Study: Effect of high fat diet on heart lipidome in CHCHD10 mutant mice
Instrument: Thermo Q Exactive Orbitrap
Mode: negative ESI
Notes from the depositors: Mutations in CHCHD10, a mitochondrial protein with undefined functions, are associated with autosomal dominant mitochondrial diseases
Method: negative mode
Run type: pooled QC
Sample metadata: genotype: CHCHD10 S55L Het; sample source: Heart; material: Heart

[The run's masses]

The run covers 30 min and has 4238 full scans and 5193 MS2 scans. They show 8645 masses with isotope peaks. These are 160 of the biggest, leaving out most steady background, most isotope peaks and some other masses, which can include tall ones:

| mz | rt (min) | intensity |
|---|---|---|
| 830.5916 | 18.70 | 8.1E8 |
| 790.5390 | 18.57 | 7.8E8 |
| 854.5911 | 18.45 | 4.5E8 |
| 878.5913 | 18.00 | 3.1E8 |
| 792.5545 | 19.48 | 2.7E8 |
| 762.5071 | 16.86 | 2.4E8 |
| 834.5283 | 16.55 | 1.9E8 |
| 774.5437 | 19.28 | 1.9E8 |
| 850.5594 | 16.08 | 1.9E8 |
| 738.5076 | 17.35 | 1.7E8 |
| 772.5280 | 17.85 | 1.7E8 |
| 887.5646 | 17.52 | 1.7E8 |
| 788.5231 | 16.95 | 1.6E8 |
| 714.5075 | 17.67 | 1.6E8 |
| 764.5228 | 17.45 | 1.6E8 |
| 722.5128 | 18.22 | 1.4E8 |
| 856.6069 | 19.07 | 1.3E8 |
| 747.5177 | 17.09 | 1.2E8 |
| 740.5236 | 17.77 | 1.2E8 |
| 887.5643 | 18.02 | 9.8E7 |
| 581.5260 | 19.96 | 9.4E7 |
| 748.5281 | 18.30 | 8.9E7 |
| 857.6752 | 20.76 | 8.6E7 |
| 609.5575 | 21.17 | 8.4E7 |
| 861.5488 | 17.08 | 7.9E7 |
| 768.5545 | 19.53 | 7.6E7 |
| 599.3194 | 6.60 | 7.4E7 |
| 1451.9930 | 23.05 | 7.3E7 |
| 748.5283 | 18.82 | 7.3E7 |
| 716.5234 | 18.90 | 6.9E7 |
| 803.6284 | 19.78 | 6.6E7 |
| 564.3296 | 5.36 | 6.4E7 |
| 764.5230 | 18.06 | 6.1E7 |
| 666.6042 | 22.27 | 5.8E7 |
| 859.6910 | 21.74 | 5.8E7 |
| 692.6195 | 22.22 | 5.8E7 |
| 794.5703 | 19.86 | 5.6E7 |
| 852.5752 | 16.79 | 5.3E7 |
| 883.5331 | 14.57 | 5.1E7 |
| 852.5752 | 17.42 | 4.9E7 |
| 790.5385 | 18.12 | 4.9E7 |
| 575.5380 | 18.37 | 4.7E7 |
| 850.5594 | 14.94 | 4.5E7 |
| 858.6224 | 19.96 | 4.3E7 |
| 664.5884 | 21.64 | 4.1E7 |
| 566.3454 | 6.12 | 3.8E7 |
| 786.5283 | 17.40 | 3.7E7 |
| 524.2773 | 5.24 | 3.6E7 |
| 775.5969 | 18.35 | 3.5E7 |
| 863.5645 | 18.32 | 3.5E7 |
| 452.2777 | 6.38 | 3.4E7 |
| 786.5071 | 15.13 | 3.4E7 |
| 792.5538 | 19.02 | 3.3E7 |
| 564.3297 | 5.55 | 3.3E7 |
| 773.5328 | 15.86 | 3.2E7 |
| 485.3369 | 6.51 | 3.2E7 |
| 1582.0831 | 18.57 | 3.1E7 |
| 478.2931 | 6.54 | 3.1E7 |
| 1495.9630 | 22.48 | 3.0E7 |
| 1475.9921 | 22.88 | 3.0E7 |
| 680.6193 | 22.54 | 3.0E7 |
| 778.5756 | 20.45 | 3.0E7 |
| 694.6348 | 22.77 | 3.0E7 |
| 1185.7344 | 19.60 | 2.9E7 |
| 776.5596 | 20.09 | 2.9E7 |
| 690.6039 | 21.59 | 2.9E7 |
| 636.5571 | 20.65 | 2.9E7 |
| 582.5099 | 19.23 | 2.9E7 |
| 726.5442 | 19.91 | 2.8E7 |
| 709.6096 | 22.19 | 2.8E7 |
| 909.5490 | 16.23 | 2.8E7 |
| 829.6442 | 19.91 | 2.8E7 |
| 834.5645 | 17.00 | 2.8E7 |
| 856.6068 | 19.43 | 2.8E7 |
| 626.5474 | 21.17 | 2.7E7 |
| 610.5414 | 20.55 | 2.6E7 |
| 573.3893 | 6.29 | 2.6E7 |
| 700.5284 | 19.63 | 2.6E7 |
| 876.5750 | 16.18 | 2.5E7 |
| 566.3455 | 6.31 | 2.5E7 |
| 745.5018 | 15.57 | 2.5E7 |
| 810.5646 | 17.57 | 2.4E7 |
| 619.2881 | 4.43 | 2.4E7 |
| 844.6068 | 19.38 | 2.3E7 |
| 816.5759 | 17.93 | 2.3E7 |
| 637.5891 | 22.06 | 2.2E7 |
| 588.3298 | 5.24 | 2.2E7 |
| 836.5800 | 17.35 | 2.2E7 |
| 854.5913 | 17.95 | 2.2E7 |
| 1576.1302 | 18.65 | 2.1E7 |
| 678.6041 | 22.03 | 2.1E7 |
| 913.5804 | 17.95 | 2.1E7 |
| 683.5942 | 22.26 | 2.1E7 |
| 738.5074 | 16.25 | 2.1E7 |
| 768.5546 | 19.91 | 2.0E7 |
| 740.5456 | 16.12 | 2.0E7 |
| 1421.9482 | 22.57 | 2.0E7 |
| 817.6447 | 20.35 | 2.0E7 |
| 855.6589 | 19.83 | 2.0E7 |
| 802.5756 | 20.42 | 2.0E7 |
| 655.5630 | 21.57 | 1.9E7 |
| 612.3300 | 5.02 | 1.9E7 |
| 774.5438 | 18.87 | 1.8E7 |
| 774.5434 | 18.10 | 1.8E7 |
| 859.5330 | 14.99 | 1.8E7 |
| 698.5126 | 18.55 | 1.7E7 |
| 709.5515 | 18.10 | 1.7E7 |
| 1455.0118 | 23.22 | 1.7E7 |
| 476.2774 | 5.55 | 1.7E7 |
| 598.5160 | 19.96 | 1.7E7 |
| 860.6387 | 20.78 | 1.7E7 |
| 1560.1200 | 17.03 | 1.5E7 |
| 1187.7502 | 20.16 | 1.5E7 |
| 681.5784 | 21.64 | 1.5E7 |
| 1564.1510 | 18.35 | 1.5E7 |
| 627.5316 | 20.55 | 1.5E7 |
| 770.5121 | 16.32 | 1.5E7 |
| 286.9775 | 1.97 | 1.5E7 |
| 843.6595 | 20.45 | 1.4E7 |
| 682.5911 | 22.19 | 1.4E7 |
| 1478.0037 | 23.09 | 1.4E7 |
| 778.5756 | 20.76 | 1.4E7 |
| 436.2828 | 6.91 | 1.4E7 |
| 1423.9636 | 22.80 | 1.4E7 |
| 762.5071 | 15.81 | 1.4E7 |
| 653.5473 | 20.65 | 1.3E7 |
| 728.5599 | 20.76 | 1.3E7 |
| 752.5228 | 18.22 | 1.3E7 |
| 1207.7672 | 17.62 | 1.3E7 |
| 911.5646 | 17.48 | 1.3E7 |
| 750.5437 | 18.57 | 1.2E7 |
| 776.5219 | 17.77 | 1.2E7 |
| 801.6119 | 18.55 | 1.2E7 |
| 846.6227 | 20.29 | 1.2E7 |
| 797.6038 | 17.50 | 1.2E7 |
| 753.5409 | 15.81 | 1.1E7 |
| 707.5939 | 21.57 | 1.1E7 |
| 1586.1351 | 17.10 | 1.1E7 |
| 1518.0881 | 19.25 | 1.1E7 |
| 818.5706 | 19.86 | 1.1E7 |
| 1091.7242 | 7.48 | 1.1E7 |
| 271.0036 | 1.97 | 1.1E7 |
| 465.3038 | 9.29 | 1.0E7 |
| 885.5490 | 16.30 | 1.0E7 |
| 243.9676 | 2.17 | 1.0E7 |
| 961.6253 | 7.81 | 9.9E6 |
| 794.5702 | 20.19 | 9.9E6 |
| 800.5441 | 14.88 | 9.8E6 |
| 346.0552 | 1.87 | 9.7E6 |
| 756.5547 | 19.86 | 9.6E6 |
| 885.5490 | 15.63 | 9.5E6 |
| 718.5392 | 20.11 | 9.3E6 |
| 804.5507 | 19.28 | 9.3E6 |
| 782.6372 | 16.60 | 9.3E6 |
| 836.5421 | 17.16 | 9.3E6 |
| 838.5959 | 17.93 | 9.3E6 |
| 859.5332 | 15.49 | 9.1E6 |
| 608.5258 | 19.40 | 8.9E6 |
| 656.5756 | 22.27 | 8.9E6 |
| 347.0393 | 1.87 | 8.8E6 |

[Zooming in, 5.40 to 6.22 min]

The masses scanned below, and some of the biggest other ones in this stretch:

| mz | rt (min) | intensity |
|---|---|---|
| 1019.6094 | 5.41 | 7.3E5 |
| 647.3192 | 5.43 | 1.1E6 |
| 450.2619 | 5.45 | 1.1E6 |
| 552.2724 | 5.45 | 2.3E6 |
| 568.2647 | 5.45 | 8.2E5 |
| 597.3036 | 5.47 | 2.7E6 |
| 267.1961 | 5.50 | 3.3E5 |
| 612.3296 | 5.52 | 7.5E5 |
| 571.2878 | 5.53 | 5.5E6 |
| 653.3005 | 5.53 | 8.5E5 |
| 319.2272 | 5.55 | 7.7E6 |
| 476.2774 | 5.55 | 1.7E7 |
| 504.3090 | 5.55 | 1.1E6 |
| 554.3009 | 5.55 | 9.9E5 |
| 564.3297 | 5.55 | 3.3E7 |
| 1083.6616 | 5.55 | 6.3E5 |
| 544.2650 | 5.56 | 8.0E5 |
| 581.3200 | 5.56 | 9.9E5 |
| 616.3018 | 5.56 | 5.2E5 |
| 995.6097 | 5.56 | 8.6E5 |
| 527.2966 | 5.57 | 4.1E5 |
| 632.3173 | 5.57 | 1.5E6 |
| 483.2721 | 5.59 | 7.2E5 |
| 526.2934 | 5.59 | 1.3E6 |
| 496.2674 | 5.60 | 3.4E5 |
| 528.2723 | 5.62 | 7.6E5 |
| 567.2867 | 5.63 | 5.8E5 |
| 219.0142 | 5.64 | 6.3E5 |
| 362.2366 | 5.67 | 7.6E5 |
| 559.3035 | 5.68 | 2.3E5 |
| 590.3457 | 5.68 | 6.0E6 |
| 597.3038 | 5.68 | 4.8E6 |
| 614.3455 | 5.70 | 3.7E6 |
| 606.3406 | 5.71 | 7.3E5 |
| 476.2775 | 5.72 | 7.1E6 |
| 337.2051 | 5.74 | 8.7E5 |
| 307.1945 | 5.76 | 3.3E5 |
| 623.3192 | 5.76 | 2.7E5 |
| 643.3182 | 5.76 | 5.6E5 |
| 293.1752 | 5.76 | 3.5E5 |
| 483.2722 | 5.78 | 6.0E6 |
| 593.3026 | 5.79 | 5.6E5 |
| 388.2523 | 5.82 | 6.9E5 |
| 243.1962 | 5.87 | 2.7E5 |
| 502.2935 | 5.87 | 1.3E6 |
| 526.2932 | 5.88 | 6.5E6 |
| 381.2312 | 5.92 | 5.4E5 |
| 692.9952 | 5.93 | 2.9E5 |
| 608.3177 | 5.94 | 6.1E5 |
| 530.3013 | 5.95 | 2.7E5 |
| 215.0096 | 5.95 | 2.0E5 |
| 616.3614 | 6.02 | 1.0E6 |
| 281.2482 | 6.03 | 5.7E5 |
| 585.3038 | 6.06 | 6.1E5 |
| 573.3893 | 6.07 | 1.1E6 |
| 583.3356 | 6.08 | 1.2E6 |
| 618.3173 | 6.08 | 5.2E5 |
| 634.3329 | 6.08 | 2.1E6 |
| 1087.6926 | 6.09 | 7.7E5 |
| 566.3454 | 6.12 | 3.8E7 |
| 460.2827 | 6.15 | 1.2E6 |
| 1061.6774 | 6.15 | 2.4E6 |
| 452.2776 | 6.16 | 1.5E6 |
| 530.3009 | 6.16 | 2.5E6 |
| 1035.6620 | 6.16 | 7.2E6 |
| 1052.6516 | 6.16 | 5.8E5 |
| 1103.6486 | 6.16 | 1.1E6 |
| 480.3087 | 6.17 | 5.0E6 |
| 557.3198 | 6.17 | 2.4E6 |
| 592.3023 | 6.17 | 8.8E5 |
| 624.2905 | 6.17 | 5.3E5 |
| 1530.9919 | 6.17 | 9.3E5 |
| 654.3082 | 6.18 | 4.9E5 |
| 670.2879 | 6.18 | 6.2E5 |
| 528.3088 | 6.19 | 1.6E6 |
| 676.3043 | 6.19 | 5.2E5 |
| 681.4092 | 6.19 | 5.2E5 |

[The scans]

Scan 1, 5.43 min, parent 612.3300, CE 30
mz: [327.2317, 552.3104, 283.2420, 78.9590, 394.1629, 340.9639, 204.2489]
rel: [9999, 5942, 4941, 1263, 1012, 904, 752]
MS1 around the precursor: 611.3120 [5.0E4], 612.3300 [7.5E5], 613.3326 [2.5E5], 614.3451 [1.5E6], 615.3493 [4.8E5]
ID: lysophosphatidylcholine; LPC 22:6; C30H50NO7P; [M+HCOO]-.
Peak formulas, by exact mass: 78.9590 O3P-; 283.2420 C21H31-; 327.2317 C22H31O2-; 394.1629 C16H29NO8P-; 552.3104 C29H47NO7P- (loss of C2H4O2)

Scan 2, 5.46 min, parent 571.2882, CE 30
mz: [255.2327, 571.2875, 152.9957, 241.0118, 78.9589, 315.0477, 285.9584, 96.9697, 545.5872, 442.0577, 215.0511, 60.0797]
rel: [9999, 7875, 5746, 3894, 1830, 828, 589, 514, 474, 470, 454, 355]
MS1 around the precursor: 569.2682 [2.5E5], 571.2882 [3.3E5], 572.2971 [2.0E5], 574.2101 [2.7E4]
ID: [M-H]- of LPI 16:0, C25H49O12P (rule-based lipid annotation).
Peak formulas, by exact mass: 78.9589 O3P-; 96.9697 H2O4P-; 152.9957 C3H6O5P-; 241.0118 C6H10O8P-; 255.2327 C16H31O2-; 315.0477 C9H16O10P-; 571.2875 C25H48O12P- (precursor)

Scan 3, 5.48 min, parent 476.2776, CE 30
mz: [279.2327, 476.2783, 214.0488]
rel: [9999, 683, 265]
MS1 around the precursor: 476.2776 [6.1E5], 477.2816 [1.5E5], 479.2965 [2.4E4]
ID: Likely the lipid LPE 18:2 (C23H44NO7P, [M-H]-). Estimated probability 0.82.
Peak formulas, by exact mass: 279.2327 C18H31O2-; 476.2783 C23H43NO7P- (precursor)

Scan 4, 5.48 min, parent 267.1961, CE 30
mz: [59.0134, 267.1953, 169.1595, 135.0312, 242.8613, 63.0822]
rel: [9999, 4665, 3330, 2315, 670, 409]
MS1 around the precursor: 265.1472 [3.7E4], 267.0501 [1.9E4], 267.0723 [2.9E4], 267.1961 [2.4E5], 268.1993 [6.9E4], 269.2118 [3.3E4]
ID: The ion is C16H27O3-. Estimated probability 0.95.
Peak formulas, by exact mass: 59.0134 C2H3O2-; 169.1595 C11H21O- (loss of C5H6O2); 267.1953 C16H27O3- (precursor)

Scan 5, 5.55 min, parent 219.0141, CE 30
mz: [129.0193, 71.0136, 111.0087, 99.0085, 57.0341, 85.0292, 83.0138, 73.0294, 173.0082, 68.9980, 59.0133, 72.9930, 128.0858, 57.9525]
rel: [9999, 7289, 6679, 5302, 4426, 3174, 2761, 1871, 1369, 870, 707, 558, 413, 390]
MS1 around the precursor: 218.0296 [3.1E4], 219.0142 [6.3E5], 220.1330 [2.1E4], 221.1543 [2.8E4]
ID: The ion is C7H7O8-. Estimated probability 0.99.
Peak formulas, by exact mass: 57.0341 C3H5O-; 59.0133 C2H3O2-; 68.9980 C3HO2-; 71.0136 C3H3O2-; 72.9930 C2HO3-; 73.0294 C3H5O2-; 83.0138 C4H3O2-; 85.0292 C4H5O2-; 99.0085 C4H3O3-; 111.0087 C5H3O3-; 129.0193 C5H5O4- (loss of C2H2O4); 173.0082 C6H5O6- (loss of CH2O2)

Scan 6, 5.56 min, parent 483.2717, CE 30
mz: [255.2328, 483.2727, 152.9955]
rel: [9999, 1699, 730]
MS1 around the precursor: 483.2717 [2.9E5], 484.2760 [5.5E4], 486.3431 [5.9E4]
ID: [M-H]- of LPG 16:0, C22H45O9P (rule-based lipid annotation).
Peak formulas, by exact mass: 152.9955 C3H6O5P-; 255.2328 C16H31O2-; 483.2727 C22H44O9P- (precursor)

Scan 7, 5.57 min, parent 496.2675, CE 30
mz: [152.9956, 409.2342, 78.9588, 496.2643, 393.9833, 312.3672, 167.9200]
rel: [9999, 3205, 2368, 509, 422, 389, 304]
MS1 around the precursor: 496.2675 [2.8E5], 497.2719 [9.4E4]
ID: The ion is C22H43NO9P-. Estimated probability 1.00. Likely class: Glycerophospholipids.
Peak formulas, by exact mass: 78.9588 O3P-; 152.9956 C3H6O5P-; 496.2643 C22H43NO9P- (precursor)

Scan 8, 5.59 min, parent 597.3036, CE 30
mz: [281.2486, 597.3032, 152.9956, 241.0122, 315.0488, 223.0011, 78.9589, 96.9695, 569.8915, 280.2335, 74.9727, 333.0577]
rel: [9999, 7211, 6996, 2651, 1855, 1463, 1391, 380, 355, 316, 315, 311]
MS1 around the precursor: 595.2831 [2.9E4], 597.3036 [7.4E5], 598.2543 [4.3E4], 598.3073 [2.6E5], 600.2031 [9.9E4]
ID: lysophosphatidylinositol; LPI 18:1; C27H51O12P; [M-H]-.
Peak formulas, by exact mass: 78.9589 O3P-; 152.9956 C3H6O5P-; 223.0011 C6H8O7P-; 241.0122 C6H10O8P-; 281.2486 C18H33O2-; 315.0488 C9H16O10P-; 597.3032 C27H50O12P- (precursor)

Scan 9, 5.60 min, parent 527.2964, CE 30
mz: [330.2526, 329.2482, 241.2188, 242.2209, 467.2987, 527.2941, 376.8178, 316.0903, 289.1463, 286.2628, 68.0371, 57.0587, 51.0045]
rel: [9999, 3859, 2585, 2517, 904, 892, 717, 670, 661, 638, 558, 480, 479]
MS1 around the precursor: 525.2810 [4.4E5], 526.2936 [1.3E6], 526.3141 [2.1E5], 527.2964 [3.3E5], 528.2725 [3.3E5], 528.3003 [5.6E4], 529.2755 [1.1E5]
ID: Ranked ion formulas (unconfirmed): C26H43N2O9- 0.11. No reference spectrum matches.

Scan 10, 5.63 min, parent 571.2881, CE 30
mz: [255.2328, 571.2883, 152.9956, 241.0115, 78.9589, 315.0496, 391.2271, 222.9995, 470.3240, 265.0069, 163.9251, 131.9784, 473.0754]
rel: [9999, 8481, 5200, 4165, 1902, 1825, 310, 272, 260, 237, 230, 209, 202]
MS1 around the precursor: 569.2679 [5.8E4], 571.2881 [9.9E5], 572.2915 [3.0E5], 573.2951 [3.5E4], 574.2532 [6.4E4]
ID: Lipid: LPI 16:0 (C25H49O12P, [M-H]-).
Peak formulas, by exact mass: 78.9589 O3P-; 152.9956 C3H6O5P-; 241.0115 C6H10O8P-; 255.2328 C16H31O2-; 571.2883 C25H48O12P- (precursor)

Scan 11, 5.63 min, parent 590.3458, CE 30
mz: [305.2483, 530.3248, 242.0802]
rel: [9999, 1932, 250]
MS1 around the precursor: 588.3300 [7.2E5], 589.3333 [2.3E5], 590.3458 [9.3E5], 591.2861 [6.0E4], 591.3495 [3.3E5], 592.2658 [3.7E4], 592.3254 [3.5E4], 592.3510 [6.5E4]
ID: Lipid LPC 20:3 (C28H52NO7P, [M+HCOO]-); chains and positions are not fixed. Estimated probability 0.96.
Peak formulas, by exact mass: 305.2483 C20H33O2-; 530.3248 C27H49NO7P- (loss of C2H4O2)

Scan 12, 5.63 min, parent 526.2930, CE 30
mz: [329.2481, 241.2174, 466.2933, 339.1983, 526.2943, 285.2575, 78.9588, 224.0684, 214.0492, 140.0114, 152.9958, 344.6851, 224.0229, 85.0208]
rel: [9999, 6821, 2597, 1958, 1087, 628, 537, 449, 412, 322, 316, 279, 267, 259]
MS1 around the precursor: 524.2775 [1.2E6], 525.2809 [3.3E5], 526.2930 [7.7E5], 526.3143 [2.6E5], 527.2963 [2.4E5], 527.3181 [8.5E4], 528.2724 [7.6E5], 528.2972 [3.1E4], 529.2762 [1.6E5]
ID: C25H46NNaO7P-; most likely C25H48NO7P as [M+Na-2H]-. No structure assigned. This ion alone may not settle the call. Estimated probability 0.80.
Peak formulas, by exact mass: 78.9588 O3P-; 241.2174 C15H29O2-; 329.2481 C22H33O2-; 466.2933 C22H45NO7P- (loss of C3HNa); 526.2943 C25H46NNaO7P- (precursor)

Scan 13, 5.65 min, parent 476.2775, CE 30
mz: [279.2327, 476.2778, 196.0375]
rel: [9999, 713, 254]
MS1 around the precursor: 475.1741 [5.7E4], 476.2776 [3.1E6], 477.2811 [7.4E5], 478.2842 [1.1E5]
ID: LPE 18:2, C23H44NO7P, [M-H]-; lysophosphatidylethanolamine by its class-specific fragments.
Peak formulas, by exact mass: 279.2327 C18H31O2-; 476.2778 C23H43NO7P- (precursor)

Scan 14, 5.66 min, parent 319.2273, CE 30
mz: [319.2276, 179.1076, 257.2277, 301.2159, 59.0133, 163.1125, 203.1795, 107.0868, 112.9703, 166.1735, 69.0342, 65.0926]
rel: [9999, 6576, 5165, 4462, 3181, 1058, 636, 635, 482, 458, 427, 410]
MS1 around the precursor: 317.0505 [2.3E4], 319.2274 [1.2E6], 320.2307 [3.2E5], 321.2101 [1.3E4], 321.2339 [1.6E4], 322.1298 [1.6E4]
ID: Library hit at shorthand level: FA 20:4;O | C20H32O3 | [M-H]-. Class: fatty acid.
Peak formulas, by exact mass: 59.0133 C2H3O2-; 163.1125 C11H15O-; 179.1076 C11H15O2-; 203.1795 C15H23-; 257.2277 C19H29- (loss of CH2O3); 319.2276 C20H31O3- (precursor)

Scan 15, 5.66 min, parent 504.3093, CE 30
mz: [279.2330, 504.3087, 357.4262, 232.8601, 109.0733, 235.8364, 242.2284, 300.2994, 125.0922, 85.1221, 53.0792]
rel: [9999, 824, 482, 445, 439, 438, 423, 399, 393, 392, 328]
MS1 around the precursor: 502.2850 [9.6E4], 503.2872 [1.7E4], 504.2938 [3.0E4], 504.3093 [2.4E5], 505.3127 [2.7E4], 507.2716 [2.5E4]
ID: Tentative composition C25H47NO7P-. Estimated probability 0.81. Likely class: Glycerophospholipids.
Peak formulas, by exact mass: 279.2330 C18H31O2-; 504.3087 C25H47NO7P- (precursor)
Possible structures for C25H48NO7P [M-H]- (probability): CCCCCC=CCC=CCCCCCCCC(=O)OC(CO)COP(=O)(O)OCCN(C)C (0.22); none of these (0.78)

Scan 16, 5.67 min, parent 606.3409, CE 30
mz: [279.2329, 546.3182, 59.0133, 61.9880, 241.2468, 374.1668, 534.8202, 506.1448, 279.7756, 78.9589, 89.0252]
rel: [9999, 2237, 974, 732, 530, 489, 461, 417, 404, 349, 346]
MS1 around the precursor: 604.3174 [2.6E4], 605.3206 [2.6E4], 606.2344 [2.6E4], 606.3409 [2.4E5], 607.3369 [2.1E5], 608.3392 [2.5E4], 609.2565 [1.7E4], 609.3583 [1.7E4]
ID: Lipid PC 20:2 (C28H52NO8P, [M+HCOO]-); chains and positions are not fixed. Estimated probability 0.90.
Peak formulas, by exact mass: 59.0133 C2H3O2-; 279.2329 C18H31O2-; 546.3182 C27H49NO8P- (loss of C2H4O2)

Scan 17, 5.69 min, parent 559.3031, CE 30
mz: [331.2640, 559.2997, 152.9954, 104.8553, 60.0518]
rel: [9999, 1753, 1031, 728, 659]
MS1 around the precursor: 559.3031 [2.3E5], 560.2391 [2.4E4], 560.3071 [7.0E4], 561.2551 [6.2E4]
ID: Likely the lipid LPG 22:4 (C28H49O9P, [M-H]-). Estimated probability 0.75.
Peak formulas, by exact mass: 152.9954 C3H6O5P-; 331.2640 C22H35O2-; 559.2997 C28H48O9P- (precursor)

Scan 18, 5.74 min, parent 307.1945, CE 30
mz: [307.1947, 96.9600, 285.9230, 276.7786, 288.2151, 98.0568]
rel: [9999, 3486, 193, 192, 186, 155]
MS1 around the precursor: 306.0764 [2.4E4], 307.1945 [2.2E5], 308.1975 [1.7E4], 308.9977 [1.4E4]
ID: Tentative composition C15H31O4S-. Estimated probability 0.59.
Peak formulas, by exact mass: 96.9600 HO4S-; 307.1947 C15H31O4S- (precursor)
Possible structures for C15H32O4S [M-H]- (probability): pentadecyl hydrogen sulfate, CCCCCCCCCCCCCCCOS(=O)(=O)O (0.23); pentadecan-7-yl hydrogen sulfate, CCCCCCCCC(CCCCCC)OS(=O)(=O)O (0.04); pentadecan-8-yl hydrogen sulfate, CCCCCCCC(CCCCCCC)OS(=O)(=O)O (0.04); 12-methyltetradecan-6-yl hydrogen sulfate, CCCCCC(CCCCCC(C)CC)OS(=O)(=O)O (0.04); 6-methyltetradecyl hydrogen sulfate, CCCCCCCCC(C)CCCCCOS(=O)(=O)O (0.04); none of these (0.61)

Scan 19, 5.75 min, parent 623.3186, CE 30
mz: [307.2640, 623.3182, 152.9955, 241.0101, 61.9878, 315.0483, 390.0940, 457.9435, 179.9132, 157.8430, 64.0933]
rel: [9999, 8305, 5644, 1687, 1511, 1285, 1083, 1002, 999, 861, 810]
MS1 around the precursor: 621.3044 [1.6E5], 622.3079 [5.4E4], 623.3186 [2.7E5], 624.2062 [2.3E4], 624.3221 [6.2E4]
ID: The ion is C29H52O12P-. Estimated probability 1.00. Likely class: Glycerophospholipids.
Peak formulas, by exact mass: 152.9955 C3H6O5P-; 307.2640 C20H35O2-; 315.0483 C9H16O10P-; 623.3182 C29H52O12P- (precursor)

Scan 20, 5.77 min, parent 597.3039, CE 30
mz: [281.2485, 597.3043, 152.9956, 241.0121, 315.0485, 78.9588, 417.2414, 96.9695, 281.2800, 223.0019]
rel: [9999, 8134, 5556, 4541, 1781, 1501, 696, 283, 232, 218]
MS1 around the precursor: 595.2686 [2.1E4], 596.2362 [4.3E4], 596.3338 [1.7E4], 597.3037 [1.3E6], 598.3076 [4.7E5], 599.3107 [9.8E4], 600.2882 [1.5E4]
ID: Level 3: LPI 18:1 | C27H51O12P | [M-H]-.
Peak formulas, by exact mass: 78.9588 O3P-; 152.9956 C3H6O5P-; 241.0121 C6H10O8P-; 281.2485 C18H33O2-; 315.0485 C9H16O10P-; 417.2414 C21H38O6P-; 597.3043 C27H50O12P- (precursor)

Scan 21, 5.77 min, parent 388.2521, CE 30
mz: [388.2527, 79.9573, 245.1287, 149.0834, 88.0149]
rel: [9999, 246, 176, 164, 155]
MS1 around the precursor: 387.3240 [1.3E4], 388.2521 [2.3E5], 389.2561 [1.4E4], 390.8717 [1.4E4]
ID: Tentatively the lipid FA 18:1 amide of taurine (C20H39NO4S, [M-H]-).

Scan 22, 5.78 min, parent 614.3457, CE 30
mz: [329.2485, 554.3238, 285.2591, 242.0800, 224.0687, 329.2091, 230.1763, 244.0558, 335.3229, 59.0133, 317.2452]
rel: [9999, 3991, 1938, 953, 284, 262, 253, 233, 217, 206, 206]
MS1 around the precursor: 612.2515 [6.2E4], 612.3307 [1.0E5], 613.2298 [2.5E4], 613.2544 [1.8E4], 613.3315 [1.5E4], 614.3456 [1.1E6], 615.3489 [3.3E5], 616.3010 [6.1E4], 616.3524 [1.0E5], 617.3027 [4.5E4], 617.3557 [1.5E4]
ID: lysophosphatidylcholine; LPC 22:5; C30H52NO7P; [M+HCOO]-.
Peak formulas, by exact mass: 242.0800 C7H17NO6P-; 285.2591 C21H33-; 329.2485 C22H33O2-; 554.3238 C29H49NO7P- (loss of C2H4O2)

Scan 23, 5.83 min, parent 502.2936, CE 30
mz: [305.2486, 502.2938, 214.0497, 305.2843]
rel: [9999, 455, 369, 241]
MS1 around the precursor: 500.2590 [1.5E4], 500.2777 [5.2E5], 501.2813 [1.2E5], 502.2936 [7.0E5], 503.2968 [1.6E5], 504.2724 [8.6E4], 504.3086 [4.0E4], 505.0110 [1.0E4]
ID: Lipid: LPE 20:3 (C25H46NO7P, [M-H]-).
Peak formulas, by exact mass: 305.2486 C20H33O2-; 502.2938 C25H45NO7P- (precursor)

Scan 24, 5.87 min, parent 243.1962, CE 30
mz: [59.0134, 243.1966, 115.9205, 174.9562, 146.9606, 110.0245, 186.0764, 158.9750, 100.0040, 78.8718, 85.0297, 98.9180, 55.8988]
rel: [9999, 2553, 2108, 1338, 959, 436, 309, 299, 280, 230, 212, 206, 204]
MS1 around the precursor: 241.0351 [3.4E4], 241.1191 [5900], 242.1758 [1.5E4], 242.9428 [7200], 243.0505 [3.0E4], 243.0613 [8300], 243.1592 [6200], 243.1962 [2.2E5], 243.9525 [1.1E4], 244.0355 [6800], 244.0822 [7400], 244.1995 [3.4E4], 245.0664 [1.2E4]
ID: C14H27O3-; most likely C14H28O3 as [M-H]-. No structure assigned. Estimated probability 0.99.
Peak formulas, by exact mass: 59.0134 C2H3O2-; 243.1966 C14H27O3- (precursor)
Possible structures for C14H28O3 [M-H]- (probability): hydroxytetradecanoate, CCCCCCCCCCCC(O)CC(=O)O (0.41); none of these (0.59)

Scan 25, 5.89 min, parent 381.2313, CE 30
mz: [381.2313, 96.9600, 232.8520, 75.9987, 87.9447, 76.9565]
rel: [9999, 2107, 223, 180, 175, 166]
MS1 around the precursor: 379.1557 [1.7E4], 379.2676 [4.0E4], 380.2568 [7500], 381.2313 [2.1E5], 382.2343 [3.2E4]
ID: Ranked ion formulas (unconfirmed): C18H37O6S- 0.32. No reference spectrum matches.

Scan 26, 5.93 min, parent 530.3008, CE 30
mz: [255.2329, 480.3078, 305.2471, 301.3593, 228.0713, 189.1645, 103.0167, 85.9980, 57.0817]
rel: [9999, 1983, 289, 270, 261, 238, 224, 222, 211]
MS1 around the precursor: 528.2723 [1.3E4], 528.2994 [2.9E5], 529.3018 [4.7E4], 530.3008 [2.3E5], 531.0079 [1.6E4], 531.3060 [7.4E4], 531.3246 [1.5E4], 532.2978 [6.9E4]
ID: Tentatively the lipid LPC 16:0 (C24H50NO7P, [M+Cl]-). Estimated probability 0.67.
Peak formulas, by exact mass: 255.2329 C16H31O2-

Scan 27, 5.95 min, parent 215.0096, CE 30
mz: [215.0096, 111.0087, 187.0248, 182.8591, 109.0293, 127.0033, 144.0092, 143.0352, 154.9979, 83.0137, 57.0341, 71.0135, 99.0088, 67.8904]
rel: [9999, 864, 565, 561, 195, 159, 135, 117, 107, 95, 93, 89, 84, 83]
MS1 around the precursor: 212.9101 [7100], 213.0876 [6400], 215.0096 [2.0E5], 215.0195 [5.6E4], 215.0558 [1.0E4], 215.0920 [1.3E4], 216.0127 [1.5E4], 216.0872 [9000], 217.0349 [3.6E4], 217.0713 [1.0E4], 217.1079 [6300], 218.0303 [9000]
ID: Tentative composition C10H3N2O4-.

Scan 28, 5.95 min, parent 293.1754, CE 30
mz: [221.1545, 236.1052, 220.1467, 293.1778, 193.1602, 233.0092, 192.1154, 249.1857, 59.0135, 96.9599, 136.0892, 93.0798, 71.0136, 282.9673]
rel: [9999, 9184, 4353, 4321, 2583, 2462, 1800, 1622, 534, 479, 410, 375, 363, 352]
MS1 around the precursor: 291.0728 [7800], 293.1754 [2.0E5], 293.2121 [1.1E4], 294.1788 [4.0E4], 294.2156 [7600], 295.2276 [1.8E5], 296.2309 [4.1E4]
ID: Likely CC(C)(C)C1=CC(O)(CCC(=O)O)C=C(C(C)(C)C)C1=O or a close isomer (C17H26O4, [M-H]-). Estimated probability 0.82. Likely class: Prenol lipids.
Peak formulas, by exact mass: 59.0135 C2H3O2-; 192.1154 C12H16O2-•; 193.1602 C13H21O-; 220.1467 C14H20O2-•; 221.1545 C14H21O2- (loss of C3H4O2); 236.1052 C13H16O4-•; 249.1857 C16H25O2- (loss of CO2); 293.1778 C17H25O4- (precursor)
Possible structures for C17H26O4 [M-H]- (probability): CC(C)(C)C1=CC(O)(CCC(=O)O)C=C(C(C)(C)C)C1=O (0.44); none of these (0.56)

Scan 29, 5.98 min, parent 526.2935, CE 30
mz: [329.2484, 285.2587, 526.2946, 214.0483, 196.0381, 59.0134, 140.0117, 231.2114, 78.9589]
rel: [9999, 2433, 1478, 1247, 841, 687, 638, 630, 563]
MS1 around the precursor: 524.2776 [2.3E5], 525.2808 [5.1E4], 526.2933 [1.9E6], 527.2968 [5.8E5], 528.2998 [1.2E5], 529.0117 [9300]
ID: LPE 22:5, C27H46NO7P, [M-H]-; lysophosphatidylethanolamine by its class-specific fragments.
Peak formulas, by exact mass: 59.0134 C2H3O2-; 78.9589 O3P-; 140.0117 C2H7NO4P-; 196.0381 C5H11NO5P-; 214.0483 C5H13NO6P-; 231.2114 C17H27-; 285.2587 C21H33-; 329.2484 C22H33O2-; 526.2946 C27H45NO7P- (precursor)

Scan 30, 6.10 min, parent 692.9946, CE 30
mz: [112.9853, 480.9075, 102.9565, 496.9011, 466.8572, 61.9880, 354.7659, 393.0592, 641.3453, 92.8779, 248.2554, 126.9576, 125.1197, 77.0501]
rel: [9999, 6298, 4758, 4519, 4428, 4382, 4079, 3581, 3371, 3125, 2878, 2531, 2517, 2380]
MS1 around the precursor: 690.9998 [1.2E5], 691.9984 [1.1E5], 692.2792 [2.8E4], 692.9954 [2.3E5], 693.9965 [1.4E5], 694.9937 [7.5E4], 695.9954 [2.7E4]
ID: Likely inorganic or metal-containing ion. Estimated probability 0.65.

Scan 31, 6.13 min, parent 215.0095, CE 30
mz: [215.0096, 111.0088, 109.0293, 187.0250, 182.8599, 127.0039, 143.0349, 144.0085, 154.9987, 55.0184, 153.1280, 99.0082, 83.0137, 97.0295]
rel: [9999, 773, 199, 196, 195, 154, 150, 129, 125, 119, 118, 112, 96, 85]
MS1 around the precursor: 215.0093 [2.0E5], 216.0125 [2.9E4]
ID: Tentative composition C10H3N2O4-.

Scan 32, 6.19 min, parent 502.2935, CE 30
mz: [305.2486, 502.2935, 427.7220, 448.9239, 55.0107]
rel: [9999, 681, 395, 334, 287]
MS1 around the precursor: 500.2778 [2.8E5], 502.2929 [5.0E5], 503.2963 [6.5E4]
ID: Likely the lipid LPE 20:3 (C25H46NO7P, [M-H]-). Estimated probability 0.82.
Peak formulas, by exact mass: 305.2486 C20H33O2-; 502.2935 C25H45NO7P- (precursor)

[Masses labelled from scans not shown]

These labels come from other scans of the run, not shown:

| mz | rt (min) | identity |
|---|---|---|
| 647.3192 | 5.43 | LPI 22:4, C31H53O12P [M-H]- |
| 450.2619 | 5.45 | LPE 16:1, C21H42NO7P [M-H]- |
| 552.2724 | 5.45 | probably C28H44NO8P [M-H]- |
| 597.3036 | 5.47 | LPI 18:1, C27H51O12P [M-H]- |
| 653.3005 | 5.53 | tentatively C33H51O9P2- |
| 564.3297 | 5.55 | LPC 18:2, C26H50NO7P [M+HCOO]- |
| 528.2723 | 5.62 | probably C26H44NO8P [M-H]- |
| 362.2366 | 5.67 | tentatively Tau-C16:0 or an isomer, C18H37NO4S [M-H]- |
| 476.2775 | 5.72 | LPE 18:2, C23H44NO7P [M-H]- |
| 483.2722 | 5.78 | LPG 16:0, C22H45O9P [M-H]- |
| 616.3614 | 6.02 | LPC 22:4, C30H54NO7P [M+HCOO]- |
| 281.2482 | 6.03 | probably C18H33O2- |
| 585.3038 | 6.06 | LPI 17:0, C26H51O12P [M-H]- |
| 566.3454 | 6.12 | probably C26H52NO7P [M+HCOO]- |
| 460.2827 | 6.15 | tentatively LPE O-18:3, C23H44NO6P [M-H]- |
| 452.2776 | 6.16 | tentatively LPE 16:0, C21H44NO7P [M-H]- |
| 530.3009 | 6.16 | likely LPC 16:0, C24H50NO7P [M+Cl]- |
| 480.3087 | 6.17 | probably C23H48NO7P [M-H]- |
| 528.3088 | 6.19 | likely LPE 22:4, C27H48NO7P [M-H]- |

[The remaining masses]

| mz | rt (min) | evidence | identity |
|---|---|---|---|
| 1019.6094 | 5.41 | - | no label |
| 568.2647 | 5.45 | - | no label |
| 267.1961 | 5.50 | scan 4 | C16H27O3- |
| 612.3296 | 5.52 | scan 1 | LPC 22:6, C30H50NO7P [M+HCOO]- |
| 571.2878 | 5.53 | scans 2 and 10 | LPI 16:0, C25H49O12P [M-H]- |
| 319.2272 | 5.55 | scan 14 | putatively FA 20:4;O, C20H32O3 [M-H]- |
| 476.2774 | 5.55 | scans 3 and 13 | likely LPE 18:2, C23H44NO7P [M-H]- |
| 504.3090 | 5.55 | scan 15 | tentatively C25H47NO7P- |
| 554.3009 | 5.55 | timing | probably [M+Cl]- of the molecule that gives 564.3297 (LPC 18:2) |
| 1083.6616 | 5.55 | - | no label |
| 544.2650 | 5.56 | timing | probably [M-H+HCOONa]- of the molecule that gives 476.2774 (likely LPE 18:2) |
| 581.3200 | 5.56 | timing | probably [M+NO3]- of the molecule that gives 564.3297 (LPC 18:2) |
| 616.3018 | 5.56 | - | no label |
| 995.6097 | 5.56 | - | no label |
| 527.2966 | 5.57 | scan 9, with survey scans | probably an isotope peak of 526.2934 |
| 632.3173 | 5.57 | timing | probably [M+HCOO+HCOONa]- of the molecule that gives 564.3297 (LPC 18:2) |
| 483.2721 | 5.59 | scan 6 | LPG 16:0, C22H45O9P [M-H]- |
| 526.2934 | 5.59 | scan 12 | probably C25H48NO7P [M+Na-2H]- |
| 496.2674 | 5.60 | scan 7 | C22H43NO9P- |
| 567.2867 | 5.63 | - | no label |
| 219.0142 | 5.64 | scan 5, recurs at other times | C7H7O8- (perhaps background, or a peak's tail) |
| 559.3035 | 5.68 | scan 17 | likely LPG 22:4, C28H49O9P [M-H]- |
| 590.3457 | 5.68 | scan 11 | LPC 20:3, C28H52NO7P [M+HCOO]- |
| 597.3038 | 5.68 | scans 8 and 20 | LPI 18:1, C27H51O12P [M-H]- |
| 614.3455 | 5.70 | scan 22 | LPC 22:5, C30H52NO7P [M+HCOO]- |
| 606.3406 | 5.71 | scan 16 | PC 20:2, C28H52NO8P [M+HCOO]- |
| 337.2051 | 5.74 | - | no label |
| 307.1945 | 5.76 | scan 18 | tentatively C15H31O4S- |
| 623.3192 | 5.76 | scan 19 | C29H52O12P- |
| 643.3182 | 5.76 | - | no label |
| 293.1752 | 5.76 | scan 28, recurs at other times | likely CC(C)(C)C1=CC(O)(CCC(=O)O)C=C(C(C)(C)C)C1=O or an isomer, C17H26O4 [M-H]-, usually a lab contaminant (perhaps background, or a peak's tail) |
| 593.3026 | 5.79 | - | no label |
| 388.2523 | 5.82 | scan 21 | tentatively FA 18:1 amide of taurine, C20H39NO4S [M-H]- |
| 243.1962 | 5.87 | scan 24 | probably C14H28O3 [M-H]- |
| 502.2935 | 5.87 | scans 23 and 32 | LPE 20:3, C25H46NO7P [M-H]- |
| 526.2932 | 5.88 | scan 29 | LPE 22:5, C27H46NO7P [M-H]- |
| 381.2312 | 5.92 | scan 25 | no label |
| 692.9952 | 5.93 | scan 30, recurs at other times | probably an inorganic or metal-containing ion (perhaps background, or a peak's tail) |
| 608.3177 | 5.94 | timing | probably [M+CF3COO]- of the molecule that gives 530.3013 (tentatively LPC 16:0) |
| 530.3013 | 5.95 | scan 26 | tentatively LPC 16:0, C24H50NO7P [M+Cl]- |
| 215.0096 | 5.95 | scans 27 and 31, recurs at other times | tentatively C10H3N2O4- (perhaps background, or a peak's tail) |
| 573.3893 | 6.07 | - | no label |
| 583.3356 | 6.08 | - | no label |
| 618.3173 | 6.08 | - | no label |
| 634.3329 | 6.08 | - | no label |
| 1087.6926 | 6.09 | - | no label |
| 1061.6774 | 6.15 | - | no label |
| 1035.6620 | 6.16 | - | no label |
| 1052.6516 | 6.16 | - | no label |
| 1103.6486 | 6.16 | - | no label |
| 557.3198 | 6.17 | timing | probably [M+NO3]- of the molecule that gives 530.3009 (likely LPC 16:0) |
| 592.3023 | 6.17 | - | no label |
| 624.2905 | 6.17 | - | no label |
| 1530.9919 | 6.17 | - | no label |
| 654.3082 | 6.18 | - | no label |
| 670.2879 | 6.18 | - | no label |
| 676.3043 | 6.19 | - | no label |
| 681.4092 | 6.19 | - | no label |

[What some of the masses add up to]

- At 5.55 min, 2 masses probably come from one molecule, likely LPE 18:2 (C23H44NO7P): 476.2774 [M-H]- and 544.2650 [M-H+HCOONa]-.
- At 5.55 min, 4 masses probably come from one molecule, LPC 18:2 (C26H50NO7P): 564.3297 [M+HCOO]-, 554.3009 [M+Cl]-, 581.3200 [M+NO3]- and 632.3173 [M+HCOO+HCOONa]-.
- At 5.95 min, 2 masses probably come from one molecule, tentatively LPC 16:0 (C24H50NO7P): 530.3013 [M+Cl]- and 608.3177 [M+CF3COO]-.
- At 6.16 min, 2 masses probably come from one molecule, likely LPC 16:0 (C24H50NO7P): 530.3009 [M+Cl]- and 557.3198 [M+NO3]-.